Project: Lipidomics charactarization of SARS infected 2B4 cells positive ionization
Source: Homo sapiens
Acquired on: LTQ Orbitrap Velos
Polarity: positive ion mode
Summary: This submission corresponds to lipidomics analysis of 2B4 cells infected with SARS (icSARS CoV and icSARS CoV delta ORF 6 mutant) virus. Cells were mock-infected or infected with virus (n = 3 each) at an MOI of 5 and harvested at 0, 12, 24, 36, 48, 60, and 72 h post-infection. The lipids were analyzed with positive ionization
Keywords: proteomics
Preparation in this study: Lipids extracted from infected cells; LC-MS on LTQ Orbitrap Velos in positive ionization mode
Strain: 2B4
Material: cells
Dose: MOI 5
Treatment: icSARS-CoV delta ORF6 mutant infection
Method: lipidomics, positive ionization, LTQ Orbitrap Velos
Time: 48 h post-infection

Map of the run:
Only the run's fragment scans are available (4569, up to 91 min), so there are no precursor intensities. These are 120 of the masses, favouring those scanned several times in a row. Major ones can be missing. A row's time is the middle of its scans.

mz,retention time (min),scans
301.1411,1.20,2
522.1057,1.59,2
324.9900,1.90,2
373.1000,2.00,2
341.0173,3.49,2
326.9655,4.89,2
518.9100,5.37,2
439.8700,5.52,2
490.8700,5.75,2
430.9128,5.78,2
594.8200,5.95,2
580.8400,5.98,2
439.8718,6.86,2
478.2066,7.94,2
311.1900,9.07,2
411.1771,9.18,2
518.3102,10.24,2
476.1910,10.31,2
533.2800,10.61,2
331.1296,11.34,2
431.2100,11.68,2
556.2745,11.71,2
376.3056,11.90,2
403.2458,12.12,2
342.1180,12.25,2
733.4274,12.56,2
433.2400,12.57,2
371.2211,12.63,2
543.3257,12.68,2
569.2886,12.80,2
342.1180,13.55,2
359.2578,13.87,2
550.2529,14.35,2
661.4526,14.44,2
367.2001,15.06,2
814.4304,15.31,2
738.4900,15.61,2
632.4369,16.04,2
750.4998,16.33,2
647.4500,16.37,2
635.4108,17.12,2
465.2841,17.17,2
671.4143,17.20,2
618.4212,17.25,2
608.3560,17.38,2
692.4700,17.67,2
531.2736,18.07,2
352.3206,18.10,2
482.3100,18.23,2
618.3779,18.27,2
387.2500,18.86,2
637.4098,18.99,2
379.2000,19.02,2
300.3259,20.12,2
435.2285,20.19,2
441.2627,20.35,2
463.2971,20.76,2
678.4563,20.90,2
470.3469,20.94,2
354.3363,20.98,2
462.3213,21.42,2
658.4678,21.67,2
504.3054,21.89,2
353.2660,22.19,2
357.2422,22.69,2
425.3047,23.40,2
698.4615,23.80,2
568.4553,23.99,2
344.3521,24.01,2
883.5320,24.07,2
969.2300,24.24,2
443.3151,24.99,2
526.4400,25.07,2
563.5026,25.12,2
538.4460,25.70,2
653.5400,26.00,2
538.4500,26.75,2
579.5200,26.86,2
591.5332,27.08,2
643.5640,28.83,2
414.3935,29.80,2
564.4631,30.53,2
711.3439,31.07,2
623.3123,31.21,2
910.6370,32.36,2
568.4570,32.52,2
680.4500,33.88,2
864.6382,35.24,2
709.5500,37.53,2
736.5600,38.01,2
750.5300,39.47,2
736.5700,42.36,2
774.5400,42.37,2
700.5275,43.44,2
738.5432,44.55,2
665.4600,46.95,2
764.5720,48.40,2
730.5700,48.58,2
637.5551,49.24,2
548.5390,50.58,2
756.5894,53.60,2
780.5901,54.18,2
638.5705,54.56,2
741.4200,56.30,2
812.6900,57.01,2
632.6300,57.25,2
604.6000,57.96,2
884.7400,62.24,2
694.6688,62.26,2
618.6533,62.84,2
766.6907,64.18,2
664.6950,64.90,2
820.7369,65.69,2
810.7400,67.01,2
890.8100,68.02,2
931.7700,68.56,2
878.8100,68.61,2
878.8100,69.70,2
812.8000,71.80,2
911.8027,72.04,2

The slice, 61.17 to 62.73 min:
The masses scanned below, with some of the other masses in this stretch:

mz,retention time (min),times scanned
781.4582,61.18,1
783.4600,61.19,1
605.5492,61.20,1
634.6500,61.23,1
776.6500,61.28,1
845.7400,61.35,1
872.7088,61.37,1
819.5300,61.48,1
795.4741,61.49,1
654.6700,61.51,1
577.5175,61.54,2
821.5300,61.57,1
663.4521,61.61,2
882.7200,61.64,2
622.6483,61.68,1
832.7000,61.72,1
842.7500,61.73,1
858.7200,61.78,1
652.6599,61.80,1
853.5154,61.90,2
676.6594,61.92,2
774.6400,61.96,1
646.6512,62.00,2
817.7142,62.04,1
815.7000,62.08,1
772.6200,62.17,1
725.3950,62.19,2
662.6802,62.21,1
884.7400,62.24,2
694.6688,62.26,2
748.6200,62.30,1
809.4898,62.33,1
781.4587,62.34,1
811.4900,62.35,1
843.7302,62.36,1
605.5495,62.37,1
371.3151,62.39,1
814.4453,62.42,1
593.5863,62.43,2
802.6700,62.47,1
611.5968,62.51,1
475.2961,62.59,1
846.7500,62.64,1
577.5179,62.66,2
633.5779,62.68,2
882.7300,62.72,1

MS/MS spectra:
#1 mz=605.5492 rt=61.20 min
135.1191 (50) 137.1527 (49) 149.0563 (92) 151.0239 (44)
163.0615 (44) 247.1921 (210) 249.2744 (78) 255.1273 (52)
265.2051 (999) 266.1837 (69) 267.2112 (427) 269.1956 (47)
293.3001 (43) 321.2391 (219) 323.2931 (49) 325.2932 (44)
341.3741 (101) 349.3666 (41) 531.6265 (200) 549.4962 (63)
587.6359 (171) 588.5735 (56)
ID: Ion formula C39H73O4+; adduct and structure open. This scan alone may not settle the call.

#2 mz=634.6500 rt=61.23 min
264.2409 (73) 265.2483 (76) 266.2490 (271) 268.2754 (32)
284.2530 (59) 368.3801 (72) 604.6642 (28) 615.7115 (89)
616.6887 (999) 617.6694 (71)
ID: Likely inorganic or metal-containing ion.

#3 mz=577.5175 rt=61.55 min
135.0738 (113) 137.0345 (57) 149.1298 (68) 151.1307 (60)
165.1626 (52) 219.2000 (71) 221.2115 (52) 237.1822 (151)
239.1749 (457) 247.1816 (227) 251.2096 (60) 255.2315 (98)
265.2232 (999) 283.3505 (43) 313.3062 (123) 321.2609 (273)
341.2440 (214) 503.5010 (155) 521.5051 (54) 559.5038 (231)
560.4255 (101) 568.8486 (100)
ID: Ion formula C37H69O4+; adduct and structure open. This scan alone may not settle the call. Much of the strong signal is not assigned to this ion.

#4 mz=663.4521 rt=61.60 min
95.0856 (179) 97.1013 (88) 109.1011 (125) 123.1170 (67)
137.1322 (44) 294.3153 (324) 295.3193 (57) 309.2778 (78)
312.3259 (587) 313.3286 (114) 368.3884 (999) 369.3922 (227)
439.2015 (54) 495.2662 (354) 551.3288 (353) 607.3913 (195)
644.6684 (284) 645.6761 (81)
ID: C42H64O4P+; most likely C42H63O4P as [M+H]+. No structure assigned.

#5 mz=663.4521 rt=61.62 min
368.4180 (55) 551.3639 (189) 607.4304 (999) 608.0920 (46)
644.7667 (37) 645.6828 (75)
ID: Ion formula probably C42H64O4P+. This scan alone may not settle the call.

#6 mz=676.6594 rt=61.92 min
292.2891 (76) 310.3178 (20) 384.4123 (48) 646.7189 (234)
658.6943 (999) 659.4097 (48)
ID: Ion formula C44H86NO3+; adduct and structure open. This scan alone may not settle the call. Much of the strong signal is not assigned to this ion.

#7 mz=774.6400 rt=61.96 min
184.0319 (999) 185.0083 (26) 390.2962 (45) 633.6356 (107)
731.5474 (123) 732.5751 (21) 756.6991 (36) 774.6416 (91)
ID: Likely the lipid PC O-36:1 (C44H88NO7P, [M+H]+).

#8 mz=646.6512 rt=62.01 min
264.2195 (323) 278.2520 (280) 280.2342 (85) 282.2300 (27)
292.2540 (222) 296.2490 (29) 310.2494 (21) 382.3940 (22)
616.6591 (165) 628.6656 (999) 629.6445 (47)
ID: Ion formula probably C43H84NO2+. This scan alone may not settle the call. Much of the strong signal is not assigned to this ion.

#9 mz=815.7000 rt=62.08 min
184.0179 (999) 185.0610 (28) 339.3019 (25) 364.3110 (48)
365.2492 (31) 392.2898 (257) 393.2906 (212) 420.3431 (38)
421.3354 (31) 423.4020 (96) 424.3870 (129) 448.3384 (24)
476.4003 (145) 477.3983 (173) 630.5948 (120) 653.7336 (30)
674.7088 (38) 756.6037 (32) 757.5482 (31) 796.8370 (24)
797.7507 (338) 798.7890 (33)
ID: Ion formula probably C47H96N2O6P+.

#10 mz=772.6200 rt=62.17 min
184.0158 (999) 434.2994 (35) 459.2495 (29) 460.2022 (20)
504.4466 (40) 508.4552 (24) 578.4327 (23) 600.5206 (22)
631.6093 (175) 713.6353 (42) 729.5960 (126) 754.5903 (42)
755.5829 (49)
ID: Ion formula probably C44H87NO7P+.
Peaks:
- 184.0158 C7H7NO3P+

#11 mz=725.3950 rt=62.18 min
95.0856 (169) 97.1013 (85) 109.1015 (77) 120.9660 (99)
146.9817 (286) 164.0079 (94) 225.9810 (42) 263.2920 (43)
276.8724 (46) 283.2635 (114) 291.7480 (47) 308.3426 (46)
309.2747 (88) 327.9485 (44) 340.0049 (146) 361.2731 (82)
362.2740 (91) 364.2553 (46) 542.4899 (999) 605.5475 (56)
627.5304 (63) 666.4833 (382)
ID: Low-mass fragments fit 109.1015 C8H13+, 97.1013 C7H13+, 95.0856 C7H11+.

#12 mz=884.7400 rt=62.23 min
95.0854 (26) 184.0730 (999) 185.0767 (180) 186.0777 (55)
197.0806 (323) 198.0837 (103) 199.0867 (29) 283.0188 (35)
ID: [M+H]+ of PC O-44:2, C52H102NO7P (rule-based lipid annotation). Sum composition; the individual chains are not resolved.
Peaks:
- 197.0806 C10H13O4+
- 184.0730 C5H15NO4P+

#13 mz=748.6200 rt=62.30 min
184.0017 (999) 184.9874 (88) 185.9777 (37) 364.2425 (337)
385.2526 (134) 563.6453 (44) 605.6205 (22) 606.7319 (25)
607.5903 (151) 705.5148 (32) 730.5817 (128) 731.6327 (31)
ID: Ion formula C42H87NO7P+; adduct and structure open. This scan alone may not settle the call.

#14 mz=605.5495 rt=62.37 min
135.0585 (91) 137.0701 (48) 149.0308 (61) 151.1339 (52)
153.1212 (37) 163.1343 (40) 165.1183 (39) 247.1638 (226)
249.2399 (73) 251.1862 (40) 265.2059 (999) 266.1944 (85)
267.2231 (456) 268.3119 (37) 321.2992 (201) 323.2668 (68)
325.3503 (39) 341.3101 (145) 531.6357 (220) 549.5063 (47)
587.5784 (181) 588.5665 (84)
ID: Ion formula probably C39H73O4+. This scan alone may not settle the call. Much of the strong signal is not assigned to this ion.

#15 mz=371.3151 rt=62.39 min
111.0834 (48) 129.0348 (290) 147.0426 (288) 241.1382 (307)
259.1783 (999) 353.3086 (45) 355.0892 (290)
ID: Ion formula C22H43O4+; adduct and structure open. This scan alone may not settle the call. Much of the strong signal is not assigned to this ion.

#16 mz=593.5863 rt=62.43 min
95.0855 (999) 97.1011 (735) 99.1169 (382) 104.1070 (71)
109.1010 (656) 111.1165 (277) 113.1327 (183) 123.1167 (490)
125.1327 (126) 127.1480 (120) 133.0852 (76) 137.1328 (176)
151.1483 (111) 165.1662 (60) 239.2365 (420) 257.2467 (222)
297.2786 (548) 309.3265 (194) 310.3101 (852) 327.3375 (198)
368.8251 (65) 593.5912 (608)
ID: Low-mass fragments fit 151.1483 C11H19+, 137.1328 C10H17+, 127.1480 C9H19+, 125.1327 C9H17+, 123.1167 C9H15+, 113.1327 C8H17+, 111.1165 C8H15+, 109.1010 C8H13+, 104.1070 C5H14NO+, 99.1169 C7H15+, 97.1011 C7H13+, 95.0855 C7H11+.

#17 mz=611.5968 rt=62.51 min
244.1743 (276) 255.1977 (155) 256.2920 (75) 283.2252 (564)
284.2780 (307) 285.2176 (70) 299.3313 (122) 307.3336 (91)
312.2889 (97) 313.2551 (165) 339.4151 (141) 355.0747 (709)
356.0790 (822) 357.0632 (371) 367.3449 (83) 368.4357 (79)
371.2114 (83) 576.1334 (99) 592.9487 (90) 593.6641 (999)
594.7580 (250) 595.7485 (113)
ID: Ion formula probably C39H79O4+. This scan alone may not settle the call. Much of the strong signal is not assigned to this ion.

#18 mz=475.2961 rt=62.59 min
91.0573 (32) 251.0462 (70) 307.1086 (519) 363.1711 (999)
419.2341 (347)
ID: C28H44O4P+; most likely C28H43O4P as [M+H]+. No structure assigned.
Possible structures for C28H43O4P [M+H]+ (probability):
- bis(2,4-ditert-butylphenyl) hydrogen phosphate, CC(C)(C)c1ccc(OP(=O)(O)Oc2ccc(C(C)(C)C)cc2C(C)(C)C)c(C(C)(C)C)c1 0.36
- none of these 0.64
Peaks:
- 419.2341 C24H36O4P+
- 363.1711 C20H28O4P+
- 307.1086 C16H20O4P+
- 251.0462 C12H12O4P+

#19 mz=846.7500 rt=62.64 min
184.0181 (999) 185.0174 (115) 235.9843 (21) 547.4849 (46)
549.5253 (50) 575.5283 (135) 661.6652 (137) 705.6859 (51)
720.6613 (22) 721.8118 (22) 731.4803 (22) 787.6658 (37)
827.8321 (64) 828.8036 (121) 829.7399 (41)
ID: Ion formula probably C53H100NO6+. This spectrum alone may not be enough to confirm it. Much of the strong signal is not assigned to this ion.

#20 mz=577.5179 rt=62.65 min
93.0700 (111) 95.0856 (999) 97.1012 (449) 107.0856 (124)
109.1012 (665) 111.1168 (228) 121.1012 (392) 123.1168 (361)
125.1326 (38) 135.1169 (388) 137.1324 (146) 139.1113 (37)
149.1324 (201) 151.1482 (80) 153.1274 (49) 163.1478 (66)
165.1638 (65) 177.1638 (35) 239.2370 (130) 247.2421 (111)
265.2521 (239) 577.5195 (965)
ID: Ion formula C37H69O4+; adduct and structure open.
Peaks:
- 577.5195 C37H69O4+ (precursor)
- 265.2521 C18H33O+
- 247.2421 C18H31+
- 239.2370 C16H31O+
- 165.1638 C12H21+
- 163.1478 C12H19+
- 153.1274 C10H17O+
- 151.1482 C11H19+
- 149.1324 C11H17+
- 137.1324 C10H17+
- 135.1169 C10H15+
- 123.1168 C9H15+
- 121.1012 C9H13+
- 111.1168 C8H15+
- 109.1012 C8H13+
- 107.0856 C8H11+
- 97.1012 C7H13+
- 95.0856 C7H11+
- 93.0700 C7H9+

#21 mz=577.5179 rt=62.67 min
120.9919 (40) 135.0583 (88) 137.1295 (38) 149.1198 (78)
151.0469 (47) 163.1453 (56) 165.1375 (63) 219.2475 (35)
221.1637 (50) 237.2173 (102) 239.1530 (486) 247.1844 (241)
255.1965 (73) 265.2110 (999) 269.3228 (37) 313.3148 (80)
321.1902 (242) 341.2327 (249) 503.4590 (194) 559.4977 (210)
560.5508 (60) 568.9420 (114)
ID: Ion formula C37H69O4+; adduct and structure open. This scan alone may not settle the call. Much of the strong signal is not assigned to this ion.

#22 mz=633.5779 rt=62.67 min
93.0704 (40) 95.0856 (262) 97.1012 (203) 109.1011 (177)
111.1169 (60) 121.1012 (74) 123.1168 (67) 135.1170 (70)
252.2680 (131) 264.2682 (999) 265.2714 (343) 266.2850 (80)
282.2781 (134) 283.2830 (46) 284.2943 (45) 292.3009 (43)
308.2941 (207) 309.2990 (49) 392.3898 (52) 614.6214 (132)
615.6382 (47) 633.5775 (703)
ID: Ion formula probably C39H78NaO4+. This ion alone may not settle the call. Much of the strong signal is not assigned to this ion.

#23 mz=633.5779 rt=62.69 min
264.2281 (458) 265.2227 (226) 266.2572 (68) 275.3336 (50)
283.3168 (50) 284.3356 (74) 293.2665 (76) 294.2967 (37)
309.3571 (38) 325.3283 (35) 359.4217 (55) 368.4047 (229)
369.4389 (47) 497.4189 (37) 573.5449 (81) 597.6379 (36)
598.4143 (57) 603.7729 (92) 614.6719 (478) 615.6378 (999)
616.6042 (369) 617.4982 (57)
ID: Ion formula probably C39H78NaO4+. This ion alone may not settle the call.

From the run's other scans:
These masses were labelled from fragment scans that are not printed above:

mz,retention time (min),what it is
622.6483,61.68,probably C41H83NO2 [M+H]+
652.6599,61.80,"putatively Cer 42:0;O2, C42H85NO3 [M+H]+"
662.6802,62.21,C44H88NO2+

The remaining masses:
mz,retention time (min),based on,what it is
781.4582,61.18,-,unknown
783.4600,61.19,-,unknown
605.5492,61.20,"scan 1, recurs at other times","probably C39H73O4+ (perhaps background, or a peak's tail)"
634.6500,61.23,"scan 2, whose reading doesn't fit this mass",unknown
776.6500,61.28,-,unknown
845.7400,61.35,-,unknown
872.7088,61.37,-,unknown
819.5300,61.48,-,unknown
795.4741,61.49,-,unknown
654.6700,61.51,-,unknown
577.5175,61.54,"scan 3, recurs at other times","probably C37H69O4+ (the spectrum may be mixed) (perhaps background, or a peak's tail)"
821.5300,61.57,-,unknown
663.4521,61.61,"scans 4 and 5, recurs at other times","probably C42H63O4P [M+H]+ (perhaps background, or a peak's tail)"
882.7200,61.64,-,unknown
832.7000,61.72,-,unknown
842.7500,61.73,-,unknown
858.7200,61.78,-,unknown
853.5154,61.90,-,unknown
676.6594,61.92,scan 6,probably C44H86NO3+ (the spectrum may be mixed)
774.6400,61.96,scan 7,"likely PC O-36:1, C44H88NO7P [M+H]+"
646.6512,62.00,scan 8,tentatively C43H84NO2+ (the spectrum may be mixed)
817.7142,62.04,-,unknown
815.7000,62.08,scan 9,tentatively C47H96N2O6P+
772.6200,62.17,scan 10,tentatively C44H87NO7P+
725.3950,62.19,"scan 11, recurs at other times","unknown (perhaps background, or a peak's tail)"
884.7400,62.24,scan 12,"PC O-44:2, C52H102NO7P [M+H]+"
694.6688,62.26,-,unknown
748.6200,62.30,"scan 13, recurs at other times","probably C42H87NO7P+ (perhaps background, or a peak's tail)"
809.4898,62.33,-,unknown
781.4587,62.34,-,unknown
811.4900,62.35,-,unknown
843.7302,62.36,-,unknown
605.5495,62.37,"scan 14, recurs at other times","tentatively C39H73O4+ (the spectrum may be mixed) (perhaps background, or a peak's tail)"
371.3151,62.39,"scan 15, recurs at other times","probably C22H43O4+ (the spectrum may be mixed) (perhaps background, or a peak's tail)"
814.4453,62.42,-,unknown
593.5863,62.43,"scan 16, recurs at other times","unknown (perhaps background, or a peak's tail)"
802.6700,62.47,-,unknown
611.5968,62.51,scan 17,tentatively C39H79O4+ (the spectrum may be mixed)
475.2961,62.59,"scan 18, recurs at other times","probably C28H43O4P [M+H]+ (perhaps background, or a peak's tail)"
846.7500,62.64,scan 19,tentatively C53H100NO6+ (the spectrum may be mixed)
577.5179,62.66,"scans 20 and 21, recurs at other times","C37H69O4+ (perhaps background, or a peak's tail)"
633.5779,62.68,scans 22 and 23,tentatively C39H78NaO4+ (the spectrum may be mixed)
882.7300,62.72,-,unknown